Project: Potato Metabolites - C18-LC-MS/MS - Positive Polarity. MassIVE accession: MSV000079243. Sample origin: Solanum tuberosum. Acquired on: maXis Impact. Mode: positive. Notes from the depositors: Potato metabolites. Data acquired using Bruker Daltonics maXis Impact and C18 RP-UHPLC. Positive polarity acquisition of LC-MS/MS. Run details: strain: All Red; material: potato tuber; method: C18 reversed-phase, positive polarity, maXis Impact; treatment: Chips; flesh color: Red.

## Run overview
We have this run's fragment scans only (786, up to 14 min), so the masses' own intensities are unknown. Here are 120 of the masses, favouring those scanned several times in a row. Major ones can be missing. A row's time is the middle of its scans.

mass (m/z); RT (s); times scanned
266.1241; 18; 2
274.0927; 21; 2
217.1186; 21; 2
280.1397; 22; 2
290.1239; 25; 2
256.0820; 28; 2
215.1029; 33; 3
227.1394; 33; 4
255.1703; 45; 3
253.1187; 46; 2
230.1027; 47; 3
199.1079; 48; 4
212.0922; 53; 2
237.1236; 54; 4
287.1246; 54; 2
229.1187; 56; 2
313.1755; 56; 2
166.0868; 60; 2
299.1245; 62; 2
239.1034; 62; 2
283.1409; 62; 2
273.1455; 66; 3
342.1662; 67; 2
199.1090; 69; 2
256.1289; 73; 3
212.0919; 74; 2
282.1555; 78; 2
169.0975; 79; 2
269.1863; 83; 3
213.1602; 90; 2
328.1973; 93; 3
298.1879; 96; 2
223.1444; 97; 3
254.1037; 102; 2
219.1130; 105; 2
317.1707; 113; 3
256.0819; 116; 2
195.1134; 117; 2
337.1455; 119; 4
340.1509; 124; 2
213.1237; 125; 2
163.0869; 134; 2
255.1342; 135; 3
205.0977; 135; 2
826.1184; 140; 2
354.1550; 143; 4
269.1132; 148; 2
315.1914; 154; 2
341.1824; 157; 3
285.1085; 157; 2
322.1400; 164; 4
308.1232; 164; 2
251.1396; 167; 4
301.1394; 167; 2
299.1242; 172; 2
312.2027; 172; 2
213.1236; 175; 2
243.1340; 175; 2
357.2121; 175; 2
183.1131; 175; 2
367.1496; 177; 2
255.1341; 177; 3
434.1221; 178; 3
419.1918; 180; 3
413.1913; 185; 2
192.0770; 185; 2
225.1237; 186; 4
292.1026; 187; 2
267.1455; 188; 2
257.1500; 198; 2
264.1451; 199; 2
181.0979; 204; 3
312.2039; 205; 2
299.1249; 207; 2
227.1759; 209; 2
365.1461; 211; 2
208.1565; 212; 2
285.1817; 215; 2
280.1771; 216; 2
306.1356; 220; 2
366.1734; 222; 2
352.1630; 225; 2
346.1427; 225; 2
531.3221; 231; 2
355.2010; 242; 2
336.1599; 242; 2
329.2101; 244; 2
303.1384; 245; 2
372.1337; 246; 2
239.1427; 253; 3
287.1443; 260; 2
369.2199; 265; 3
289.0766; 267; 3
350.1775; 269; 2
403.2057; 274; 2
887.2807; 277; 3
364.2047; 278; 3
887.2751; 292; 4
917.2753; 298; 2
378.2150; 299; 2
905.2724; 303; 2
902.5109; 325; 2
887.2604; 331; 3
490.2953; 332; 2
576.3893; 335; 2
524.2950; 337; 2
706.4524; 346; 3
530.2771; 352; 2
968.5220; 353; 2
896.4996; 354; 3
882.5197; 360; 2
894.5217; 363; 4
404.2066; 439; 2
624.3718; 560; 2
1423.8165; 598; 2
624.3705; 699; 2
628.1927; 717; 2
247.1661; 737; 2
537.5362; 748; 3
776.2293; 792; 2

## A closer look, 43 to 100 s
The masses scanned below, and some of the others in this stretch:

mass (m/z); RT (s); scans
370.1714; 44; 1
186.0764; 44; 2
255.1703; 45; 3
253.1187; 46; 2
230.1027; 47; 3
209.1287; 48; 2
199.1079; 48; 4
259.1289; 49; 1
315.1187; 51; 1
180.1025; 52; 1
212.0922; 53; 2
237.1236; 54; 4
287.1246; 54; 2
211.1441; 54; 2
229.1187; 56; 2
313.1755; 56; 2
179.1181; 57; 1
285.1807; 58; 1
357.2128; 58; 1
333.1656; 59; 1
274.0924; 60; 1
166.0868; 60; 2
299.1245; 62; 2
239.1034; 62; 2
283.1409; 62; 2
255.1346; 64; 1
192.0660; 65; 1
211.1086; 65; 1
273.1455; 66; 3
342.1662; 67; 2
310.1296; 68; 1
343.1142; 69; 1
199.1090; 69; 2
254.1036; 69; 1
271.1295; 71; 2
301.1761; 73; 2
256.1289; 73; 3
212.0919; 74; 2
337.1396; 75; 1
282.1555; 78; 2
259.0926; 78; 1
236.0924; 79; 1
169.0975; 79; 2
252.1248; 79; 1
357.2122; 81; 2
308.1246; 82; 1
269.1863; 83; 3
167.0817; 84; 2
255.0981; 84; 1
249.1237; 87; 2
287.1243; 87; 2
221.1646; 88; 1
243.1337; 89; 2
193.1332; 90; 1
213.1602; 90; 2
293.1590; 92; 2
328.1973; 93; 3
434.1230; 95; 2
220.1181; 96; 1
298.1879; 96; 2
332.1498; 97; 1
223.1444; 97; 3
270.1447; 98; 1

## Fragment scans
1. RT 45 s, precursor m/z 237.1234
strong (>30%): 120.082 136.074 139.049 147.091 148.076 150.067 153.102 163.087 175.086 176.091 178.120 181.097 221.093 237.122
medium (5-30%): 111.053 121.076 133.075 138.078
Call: Best ion formula, uncertain: C12H17N2O3+.
Assigned peaks: 121.076 C7H9N2+ | 133.075 C8H9N2+ | 138.078 C7H10N2O+• | 139.049 C6H7N2O2+ loss of C6H10O | 147.091 C9H11N2+ loss of C3H6O3 | 148.076 C9H10NO+ loss of C3H7NO2 | 150.067 C9H10O2+• | 153.102 C8H13N2O+ loss of C4H4O2 | 163.087 C9H11N2O+ loss of C3H6O2 | 175.086 C10H11N2O+ loss of C2H6O2 | 181.097 C9H13N2O2+ loss of C3H4O | 221.093 C11H13N2O3+ loss of CH4 | 237.122 C12H17N2O3+ (precursor)

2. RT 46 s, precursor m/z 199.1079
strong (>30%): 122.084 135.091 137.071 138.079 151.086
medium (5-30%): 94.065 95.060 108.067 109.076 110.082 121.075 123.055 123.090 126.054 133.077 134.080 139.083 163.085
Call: C9H15N2O3+; most likely C9H14N2O3 as [M+H]+. No structure assigned.
Assigned peaks: 94.065 C6H8N+ | 95.060 C5H7N2+ | 109.076 C6H9N2+ loss of C3H6O3 | 121.075 C7H9N2+ loss of C2H6O3 | 122.084 C7H10N2+• | 123.055 C6H7N2O+ loss of C3H8O2 | 123.090 C7H11N2+ loss of C2H4O3 | 126.054 C6H8NO2+ loss of C3H7NO | 133.077 C8H9N2+ | 134.080 C5H12NO3+ loss of C4H3N | 135.091 C8H11N2+ loss of CH2O2 + H2O | 137.071 C7H9N2O+ loss of C2H6O2 | 138.079 C7H10N2O+• | 151.086 C8H11N2O+ loss of CH4O2

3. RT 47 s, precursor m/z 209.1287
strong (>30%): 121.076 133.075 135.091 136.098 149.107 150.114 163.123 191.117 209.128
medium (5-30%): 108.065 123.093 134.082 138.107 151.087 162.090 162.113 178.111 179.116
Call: Composition C11H17N2O2+; not identified further.
Assigned peaks: 121.076 C7H9N2+ loss of C4H8O2 | 123.093 C7H11N2+ loss of C4H6O2 | 133.075 C8H9N2+ loss of C3H8O2 | 135.091 C8H11N2+ loss of C3H6O2 | 136.098 C8H12N2+• | 149.107 C9H13N2+ loss of C2H4O2 | 151.087 C8H11N2O+ loss of C3H6O | 163.123 C10H15N2+ loss of CH2O2 | 178.111 C10H14N2O+• | 179.116 C10H15N2O+ loss of CH2O | 191.117 C11H15N2O+ loss of H2O | 209.128 C11H17N2O2+ (precursor)

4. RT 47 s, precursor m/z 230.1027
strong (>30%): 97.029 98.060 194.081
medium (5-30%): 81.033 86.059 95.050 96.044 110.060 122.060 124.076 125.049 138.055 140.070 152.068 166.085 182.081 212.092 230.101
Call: Composition C10H16NO5+; not identified further.
Structure candidates for C10H17NO6 [M+H-H2O]+, most likely first: 1-[(2,3,4,5-tetrahydroxyoxan-2-yl)methyl]pyrrolidin-2-one, O=C1CCCN1CC1(O)OCC(O)C(O)C1O, p=0.21 | something else, p=0.79
Assigned peaks: 81.033 C5H5O+ | 86.059 C4H8NO+ | 95.050 C6H7O+ | 96.044 C5H6NO+ | 97.029 C5H5O2+ | 98.060 C5H8NO+ | 110.060 C6H8NO+ | 122.060 C7H8NO+ | 124.076 C7H10NO+ | 138.055 C7H8NO2+ loss of C3H8O3 | 140.070 C7H10NO2+ loss of C3H6O3 | 166.085 C9H12NO2+ loss of CH2O2 + H2O | 182.081 C9H12NO3+ loss of CH4O2 | 194.081 C10H12NO3+ loss of 2 H2O | 212.092 C10H14NO4+ loss of H2O | 230.101 C10H16NO5+ (precursor)

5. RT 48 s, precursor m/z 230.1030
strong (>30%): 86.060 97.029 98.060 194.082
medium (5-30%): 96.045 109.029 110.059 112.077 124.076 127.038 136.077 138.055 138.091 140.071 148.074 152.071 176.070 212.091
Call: Composition C10H16NO5+; not identified further.
Structure candidates for C10H17NO6 [M+H-H2O]+, most likely first: 1-[(2,3,4,5-tetrahydroxyoxan-2-yl)methyl]pyrrolidin-2-one, O=C1CCCN1CC1(O)OCC(O)C(O)C1O, p=0.21 | something else, p=0.79
Assigned peaks: 86.060 C4H8NO+ | 96.045 C5H6NO+ | 97.029 C5H5O2+ | 98.060 C5H8NO+ | 109.029 C6H5O2+ | 110.059 C6H8NO+ | 112.077 C6H10NO+ | 124.076 C7H10NO+ | 127.038 C6H7O3+ | 138.055 C7H8NO2+ loss of C3H8O3 | 138.091 C8H12NO+ loss of C2H4O4 | 140.071 C7H10NO2+ loss of C3H6O3 | 152.071 C8H10NO2+ loss of C2H6O3 | 176.070 C10H10NO2+ loss of 3 H2O | 194.082 C10H12NO3+ loss of 2 H2O | 212.091 C10H14NO4+ loss of H2O

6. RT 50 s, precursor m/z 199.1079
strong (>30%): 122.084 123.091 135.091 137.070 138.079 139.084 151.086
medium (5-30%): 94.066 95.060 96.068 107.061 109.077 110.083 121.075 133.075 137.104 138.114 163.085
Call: C9H15N2O3+; most likely C9H14N2O3 as [M+H]+. No structure assigned.
Assigned peaks: 94.066 C6H8N+ | 95.060 C5H7N2+ | 107.061 C6H7N2+ loss of C3H8O3 | 109.077 C6H9N2+ loss of C3H6O3 | 121.075 C7H9N2+ loss of C2H6O3 | 122.084 C7H10N2+• | 123.091 C7H11N2+ loss of C2H4O3 | 133.075 C8H9N2+ | 135.091 C8H11N2+ loss of CH2O2 + H2O | 137.070 C7H9N2O+ loss of C2H6O2 | 138.079 C7H10N2O+• | 151.086 C8H11N2O+ loss of CH4O2 | 163.085 C9H11N2O+ loss of 2 H2O

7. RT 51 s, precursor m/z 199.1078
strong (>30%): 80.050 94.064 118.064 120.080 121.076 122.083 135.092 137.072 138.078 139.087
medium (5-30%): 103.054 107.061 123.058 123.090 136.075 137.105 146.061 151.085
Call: C9H15N2O3+; most likely C9H14N2O3 as [M+H]+. No structure assigned.
Assigned peaks: 80.050 C5H6N+ | 103.054 C8H7+ | 107.061 C6H7N2+ loss of C3H8O3 | 118.064 C8H8N+ | 120.080 C8H10N+ loss of CH5NO3 | 121.076 C7H9N2+ loss of C2H6O3 | 122.083 C7H10N2+• | 135.092 C8H11N2+ loss of CH2O2 + H2O | 136.075 C8H10NO+ loss of CH5NO2 | 137.072 C7H9N2O+ loss of C2H6O2 | 138.078 C7H10N2O+• | 139.087 C7H11N2O+ loss of C2H4O2 | 146.061 C9H8NO+ loss of 2 H2O + NH3

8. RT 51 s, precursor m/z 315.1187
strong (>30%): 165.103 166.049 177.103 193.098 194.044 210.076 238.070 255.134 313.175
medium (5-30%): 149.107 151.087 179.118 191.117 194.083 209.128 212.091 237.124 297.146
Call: Reads as calcium adduct ion (CaC10H24N2O5Na+).

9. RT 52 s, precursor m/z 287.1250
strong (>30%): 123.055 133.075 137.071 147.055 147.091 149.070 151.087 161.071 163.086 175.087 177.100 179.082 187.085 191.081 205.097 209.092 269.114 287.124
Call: Composition C12H19N2O6+; not identified further. Likely class: Diazines.
Assigned peaks: 123.055 C6H7N2O+ | 133.075 C8H9N2+ | 137.071 C7H9N2O+ | 147.055 C8H7N2O+ | 147.091 C9H11N2+ | 149.070 C8H9N2O+ | 151.087 C8H11N2O+ | 161.071 C9H9N2O+ | 163.086 C9H11N2O+ | 175.087 C10H11N2O+ | 179.082 C9H11N2O2+ | 187.085 C11H11N2O+ | 191.081 C10H11N2O2+ | 205.097 C11H13N2O2+ | 209.092 C10H13N2O3+ loss of C2H6O3 | 269.114 C12H17N2O5+ loss of H2O | 287.124 C12H19N2O6+ (precursor)

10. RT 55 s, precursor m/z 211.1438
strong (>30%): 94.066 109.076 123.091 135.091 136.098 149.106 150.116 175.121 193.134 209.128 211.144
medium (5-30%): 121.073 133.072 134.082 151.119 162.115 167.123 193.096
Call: Composition C11H19N2O2+; not identified further.
Assigned peaks: 94.066 C6H8N+ | 109.076 C6H9N2+ | 123.091 C7H11N2+ loss of C4H8O2 | 135.091 C8H11N2+ loss of C3H8O2 | 136.098 C8H12N2+• | 150.116 C9H14N2+• | 162.115 C10H14N2+• | 193.134 C11H17N2O+ loss of H2O | 211.144 C11H19N2O2+ (precursor)

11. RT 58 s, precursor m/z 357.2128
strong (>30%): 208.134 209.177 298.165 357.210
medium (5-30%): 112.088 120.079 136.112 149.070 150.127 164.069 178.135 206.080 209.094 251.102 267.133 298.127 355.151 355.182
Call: By mass alone: 150.127 C10H16N+, 136.112 C9H14N+. No confident formula. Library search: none.

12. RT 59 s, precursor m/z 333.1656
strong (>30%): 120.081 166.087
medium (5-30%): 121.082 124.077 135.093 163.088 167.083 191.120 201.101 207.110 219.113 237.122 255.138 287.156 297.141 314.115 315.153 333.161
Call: By mass alone: 124.077 C7H10NO+, 120.081 C8H10N+. No confident formula. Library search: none.

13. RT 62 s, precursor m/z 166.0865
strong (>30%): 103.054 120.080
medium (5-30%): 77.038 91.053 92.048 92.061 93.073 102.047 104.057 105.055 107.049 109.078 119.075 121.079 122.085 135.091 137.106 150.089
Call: Composition C9H12NO2+; not identified further.
Structure candidates for C9H11NO2 [M+H]+, most likely first: Phenylalanine, NC(Cc1ccccc1)C(=O)O, p=0.24 | something else, p=0.76
Assigned peaks: 77.038 C6H5+ loss of C3H7NO2 | 91.053 C7H7+ loss of C2H5NO2 | 102.047 C8H6+• | 103.054 C8H7+ loss of CH5NO2 | 107.049 C7H7O+ loss of C2H5NO | 120.080 C8H10N+ loss of CH2O2

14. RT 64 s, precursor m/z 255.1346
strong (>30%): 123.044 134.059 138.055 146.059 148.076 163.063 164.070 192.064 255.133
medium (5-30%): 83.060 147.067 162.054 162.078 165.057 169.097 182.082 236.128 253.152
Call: Best ion formula, uncertain: C12H19N2O4+.
Assigned peaks: 83.060 C4H7N2+ | 123.044 C7H7O2+ | 134.059 C8H8NO+ | 138.055 C7H8NO2+ | 146.059 C9H8NO+ | 147.067 C9H9NO+• | 148.076 C9H10NO+ | 162.054 C9H8NO2+ | 162.078 C9H10N2O+• | 163.063 C9H9NO2+• | 164.070 C9H10NO2+ loss of C3H9NO2 | 165.057 C12H7N+• | 169.097 C8H13N2O2+ loss of C4H6O2 | 182.082 C9H12NO3+ loss of C3H7NO | 192.064 C10H10NO3+ | 255.133 C12H19N2O4+ (precursor)

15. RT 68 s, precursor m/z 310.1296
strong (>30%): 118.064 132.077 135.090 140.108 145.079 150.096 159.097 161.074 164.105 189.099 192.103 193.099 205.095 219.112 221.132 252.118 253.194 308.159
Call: By mass alone: 140.108 C8H14NO+. No confident formula. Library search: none.

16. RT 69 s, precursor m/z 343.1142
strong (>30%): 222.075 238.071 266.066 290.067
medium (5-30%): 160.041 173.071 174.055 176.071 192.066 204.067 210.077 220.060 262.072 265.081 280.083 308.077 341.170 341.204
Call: Composition C14H19N2O8+; not identified further.
Assigned peaks: 173.071 C10H9N2O+ | 174.055 C10H8NO2+ | 176.071 C10H10NO2+ | 192.066 C10H10NO3+ | 210.077 C10H12NO4+ | 220.060 C11H10NO4+ | 222.075 C11H12NO4+ | 238.071 C11H12NO5+ | 262.072 C13H12NO5+ | 265.081 C12H13N2O5+ loss of C2H6O3 | 266.066 C12H12NO6+ loss of C2H7NO2 | 280.083 C13H14NO6+ loss of CH5NO2 | 290.067 C14H12NO6+ loss of 2 H2O + NH3 | 308.077 C14H14NO7+ loss of H2O + NH3

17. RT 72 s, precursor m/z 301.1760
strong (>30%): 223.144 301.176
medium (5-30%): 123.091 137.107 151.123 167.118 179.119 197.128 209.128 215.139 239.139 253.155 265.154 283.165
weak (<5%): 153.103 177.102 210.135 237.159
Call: C14H25N2O5+ fits the precursor's mass; [M+H]+ of C14H24N2O5. Structure not assigned.
Assigned peaks: 123.091 C7H11N2+ | 137.107 C8H13N2+ | 151.123 C9H15N2+ | 153.103 C8H13N2O+ | 167.118 C9H15N2O+ | 179.119 C10H15N2O+ | 197.128 C10H17N2O2+ | 209.128 C11H17N2O2+ loss of C3H8O3 | 210.135 C8H20NO5+ loss of C6H5N | 215.139 C10H19N2O3+ loss of C4H6O2 | 223.144 C12H19N2O2+ loss of C2H6O3 | 237.159 C13H21N2O2+ loss of CH2O2 + H2O | 239.139 C12H19N2O3+ loss of C2H6O2 | 253.155 C13H21N2O3+ loss of CH4O2 | 265.154 C14H21N2O3+ loss of 2 H2O | 283.165 C14H23N2O4+ loss of H2O | 301.176 C14H25N2O5+ (precursor)

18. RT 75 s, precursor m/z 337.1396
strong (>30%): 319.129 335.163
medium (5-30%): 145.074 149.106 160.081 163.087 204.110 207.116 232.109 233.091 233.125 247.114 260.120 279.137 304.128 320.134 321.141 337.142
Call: Losses from the precursor: H2O to 319.129. No confident formula. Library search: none.

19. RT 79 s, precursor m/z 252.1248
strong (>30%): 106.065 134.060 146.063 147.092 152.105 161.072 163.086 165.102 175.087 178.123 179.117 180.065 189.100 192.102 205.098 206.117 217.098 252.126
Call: Losses from the precursor: C2H4O2 to 192.102, C2H2O3 to 178.123. By mass alone: 106.065 C7H8N+. No confident formula. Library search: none.

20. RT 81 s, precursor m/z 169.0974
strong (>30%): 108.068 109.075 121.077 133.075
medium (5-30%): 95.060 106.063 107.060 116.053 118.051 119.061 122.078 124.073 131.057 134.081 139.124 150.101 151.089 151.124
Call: C8H13N2O2+; most likely C8H12N2O2 as [M+H]+. No structure assigned.
Assigned peaks: 95.060 C5H7N2+ loss of C3H6O2 | 107.060 C6H7N2+ loss of C2H6O2 | 108.068 C6H8N2+• | 109.075 C6H9N2+ loss of C2H4O2 | 118.051 C7H6N2+• | 119.061 C7H7N2+ | 121.077 C7H9N2+ loss of CH4O2 | 133.075 C8H9N2+ loss of 2 H2O

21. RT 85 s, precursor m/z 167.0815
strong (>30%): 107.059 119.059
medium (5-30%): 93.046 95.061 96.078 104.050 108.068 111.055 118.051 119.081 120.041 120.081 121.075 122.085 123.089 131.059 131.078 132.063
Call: C8H11N2O2+; most likely C8H10N2O2 as [M+H]+. No structure assigned.
Structure candidates for C8H10N2O2 [M+H]+, most likely first: [(7S)-7,8-dihydro-5H-pyrano[3,4-b]pyrazin-7-yl]methanol, OCC1Cc2nccnc2CO1, p=0.24 | 5,7,8,9-tetrahydrooxepino[3,4-b]pyrazin-8-ol, OC1COCc2nccnc2C1, p=0.21 | something else, p=0.55
Assigned peaks: 95.061 C5H7N2+ loss of C3H4O2 | 104.050 C7H6N+ loss of CH5NO2 | 107.059 C6H7N2+ loss of C2H4O2 | 108.068 C6H8N2+• | 111.055 C5H7N2O+ loss of C3H4O | 119.059 C7H7N2+ loss of CH4O2 | 121.075 C7H9N2+ loss of CH2O2 | 122.085 C7H10N2+• | 131.059 C8H7N2+ loss of 2 H2O

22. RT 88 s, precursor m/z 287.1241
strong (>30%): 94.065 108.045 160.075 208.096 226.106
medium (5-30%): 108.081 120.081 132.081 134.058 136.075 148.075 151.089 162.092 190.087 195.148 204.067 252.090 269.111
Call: Best ion formula, uncertain: C12H19N2O6+.
Structure candidates for C12H15NO6 [M+NH4]+, most likely first: 6-anilino-3,4,5-trihydroxyoxane-2-carboxylic acid, O=C(O)C1OC(Nc2ccccc2)C(O)C(O)C1O, p=0.10 | something else, p=0.90
Assigned peaks: 94.065 C6H8N+ | 108.045 C6H6NO+ | 108.081 C7H10N+ | 120.081 C8H10N+ | 132.081 C9H10N+ | 136.075 C8H10NO+ | 148.075 C9H10NO+ | 160.075 C10H10NO+ | 162.092 C10H12NO+ | 190.087 C11H12NO2+ | 204.067 C11H10NO3+ | 208.096 C11H14NO3+ loss of CH5NO3 | 226.106 C11H16NO4+ loss of CH3NO2 | 269.111 C12H17N2O5+ loss of H2O

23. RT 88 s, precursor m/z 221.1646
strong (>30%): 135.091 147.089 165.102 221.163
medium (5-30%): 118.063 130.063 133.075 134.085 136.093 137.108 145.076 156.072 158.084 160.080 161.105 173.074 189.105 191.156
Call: Best ion formula, uncertain: C13H21N2O+. Much of the strong signal is not assigned to this ion.

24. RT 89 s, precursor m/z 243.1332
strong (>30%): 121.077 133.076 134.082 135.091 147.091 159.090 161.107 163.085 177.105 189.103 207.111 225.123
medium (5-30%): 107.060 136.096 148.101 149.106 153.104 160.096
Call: C11H19N2O4+; most likely C11H18N2O4 as [M+H]+. No structure assigned.
Assigned peaks: 107.060 C6H7N2+ | 121.077 C7H9N2+ | 133.076 C8H9N2+ | 134.082 C5H12NO3+ | 135.091 C8H11N2+ | 147.091 C9H11N2+ | 149.106 C9H13N2+ loss of C2H6O4 | 160.096 C7H14NO3+ loss of C4H5NO | 161.107 C10H13N2+ | 189.103 C11H13N2O+ loss of 3 H2O | 225.123 C11H17N2O3+ loss of H2O

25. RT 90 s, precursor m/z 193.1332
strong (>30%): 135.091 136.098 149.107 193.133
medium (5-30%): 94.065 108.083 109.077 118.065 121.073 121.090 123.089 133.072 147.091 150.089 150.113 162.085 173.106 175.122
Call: C11H17N2O+; most likely C11H16N2O as [M+H]+. No structure assigned.
Assigned peaks: 94.065 C6H8N+ loss of C5H9NO | 109.077 C6H9N2+ loss of C5H8O | 118.065 C8H8N+ loss of C3H9NO | 135.091 C8H11N2+ loss of C3H6O | 147.091 C9H11N2+ loss of C2H6O | 149.107 C9H13N2+ loss of C2H4O | 175.122 C11H15N2+ loss of H2O | 193.133 C11H17N2O+ (precursor)

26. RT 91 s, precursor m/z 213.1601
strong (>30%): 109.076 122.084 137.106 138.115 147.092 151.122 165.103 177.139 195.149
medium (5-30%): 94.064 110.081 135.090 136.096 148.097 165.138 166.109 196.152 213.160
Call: Composition C11H21N2O2+; not identified further. Likely class: Azoles.
Assigned peaks: 109.076 C6H9N2+ | 122.084 C7H10N2+• | 137.106 C8H13N2+ loss of C3H8O2 | 147.092 C9H11N2+ | 151.122 C9H15N2+ loss of C2H6O2 | 165.103 C9H13N2O+ | 165.138 C10H17N2+ loss of CH4O2 | 166.109 C9H14N2O+• | 177.139 C11H17N2+ loss of 2 H2O | 195.149 C11H19N2O+ loss of H2O | 213.160 C11H21N2O2+ (precursor)

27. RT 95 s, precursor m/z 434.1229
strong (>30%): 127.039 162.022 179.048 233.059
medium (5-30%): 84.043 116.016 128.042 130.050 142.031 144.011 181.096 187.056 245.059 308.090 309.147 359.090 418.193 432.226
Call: C16H24N3O9S+; most likely C16H23N3O9S as [M+H]+. No structure assigned. Likely class: Carboxylic acids and derivatives.
Assigned peaks: 84.043 C4H6NO+ | 116.016 C4H6NOS+ | 127.039 C6H7O3+ | 130.050 C5H8NO3+ | 142.031 C6H8NOS+ | 144.011 C5H6NO2S+ | 162.022 C5H8NO3S+ | 181.096 C9H13N2O2+ | 245.059 C9H13N2O4S+ | 309.147 C15H21N2O5+ | 359.090 C14H19N2O7S+ loss of C2H5NO2

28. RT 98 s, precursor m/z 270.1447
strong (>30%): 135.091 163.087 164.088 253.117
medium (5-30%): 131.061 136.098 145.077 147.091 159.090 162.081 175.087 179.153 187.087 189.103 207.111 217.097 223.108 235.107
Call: C12H20N3O4+; most likely C12H19N3O4 as [M+H]+. No structure assigned.
Assigned peaks: 131.061 C8H7N2+ | 135.091 C8H11N2+ | 136.098 C5H14NO3+ | 145.077 C9H9N2+ | 147.091 C9H11N2+ | 163.087 C9H11N2O+ | 175.087 C10H11N2O+ | 179.153 C11H19N2+ loss of CHNO4 | 187.087 C11H11N2O+ | 189.103 C11H13N2O+ | 207.111 C11H15N2O2+ loss of CH5NO2 | 217.097 C12H13N2O2+ loss of 2 H2O + NH3 | 223.108 C11H15N2O3+ loss of CH5NO | 235.107 C12H15N2O3+ loss of H2O + NH3 | 253.117 C12H17N2O4+ loss of NH3

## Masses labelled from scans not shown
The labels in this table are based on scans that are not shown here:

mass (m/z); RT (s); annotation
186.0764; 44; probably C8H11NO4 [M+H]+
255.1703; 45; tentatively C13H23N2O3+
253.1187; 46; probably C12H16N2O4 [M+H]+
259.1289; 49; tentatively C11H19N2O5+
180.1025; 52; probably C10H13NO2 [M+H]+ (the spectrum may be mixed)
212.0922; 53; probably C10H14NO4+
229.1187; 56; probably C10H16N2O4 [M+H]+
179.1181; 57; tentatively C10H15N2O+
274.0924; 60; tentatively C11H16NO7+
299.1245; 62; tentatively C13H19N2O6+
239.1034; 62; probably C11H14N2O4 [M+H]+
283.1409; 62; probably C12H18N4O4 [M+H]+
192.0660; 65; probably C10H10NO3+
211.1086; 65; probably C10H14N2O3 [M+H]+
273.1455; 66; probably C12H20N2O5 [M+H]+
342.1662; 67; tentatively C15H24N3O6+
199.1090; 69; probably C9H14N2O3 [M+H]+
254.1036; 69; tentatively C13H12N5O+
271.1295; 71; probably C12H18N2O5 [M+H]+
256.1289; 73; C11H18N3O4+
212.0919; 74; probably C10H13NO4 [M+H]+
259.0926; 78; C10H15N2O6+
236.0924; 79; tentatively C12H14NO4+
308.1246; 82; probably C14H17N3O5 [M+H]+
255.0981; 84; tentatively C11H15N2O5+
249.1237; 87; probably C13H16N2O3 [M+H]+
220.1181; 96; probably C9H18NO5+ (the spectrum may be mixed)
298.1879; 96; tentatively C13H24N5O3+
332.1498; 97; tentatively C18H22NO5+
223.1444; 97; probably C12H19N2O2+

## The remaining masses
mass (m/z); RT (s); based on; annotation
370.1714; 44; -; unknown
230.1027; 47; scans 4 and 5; C10H16NO5+
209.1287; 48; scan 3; C11H17N2O2+
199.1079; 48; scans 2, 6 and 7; probably C9H14N2O3 [M+H]+
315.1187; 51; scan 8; probably a calcium adduct ion
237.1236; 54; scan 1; tentatively C12H17N2O3+
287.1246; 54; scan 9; C12H19N2O6+
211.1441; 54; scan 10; C11H19N2O2+
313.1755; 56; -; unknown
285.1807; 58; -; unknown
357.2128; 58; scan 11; unknown
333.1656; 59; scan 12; unknown
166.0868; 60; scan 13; C9H12NO2+
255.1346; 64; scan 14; tentatively C12H19N2O4+
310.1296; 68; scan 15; unknown
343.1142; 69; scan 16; C14H19N2O8+
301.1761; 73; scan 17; probably C14H24N2O5 [M+H]+
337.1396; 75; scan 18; unknown
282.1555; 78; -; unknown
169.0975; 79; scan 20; probably C8H12N2O2 [M+H]+
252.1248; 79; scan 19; unknown
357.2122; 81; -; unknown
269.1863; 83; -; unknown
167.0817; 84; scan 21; probably C8H10N2O2 [M+H]+
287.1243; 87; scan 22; tentatively C12H19N2O6+
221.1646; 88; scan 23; tentatively C13H21N2O+ (the spectrum may be mixed)
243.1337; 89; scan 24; probably C11H18N2O4 [M+H]+
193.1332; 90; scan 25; probably C11H16N2O [M+H]+
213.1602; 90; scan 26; C11H21N2O2+
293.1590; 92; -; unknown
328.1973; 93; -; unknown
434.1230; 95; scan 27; probably C16H23N3O9S [M+H]+
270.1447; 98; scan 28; probably C12H19N3O4 [M+H]+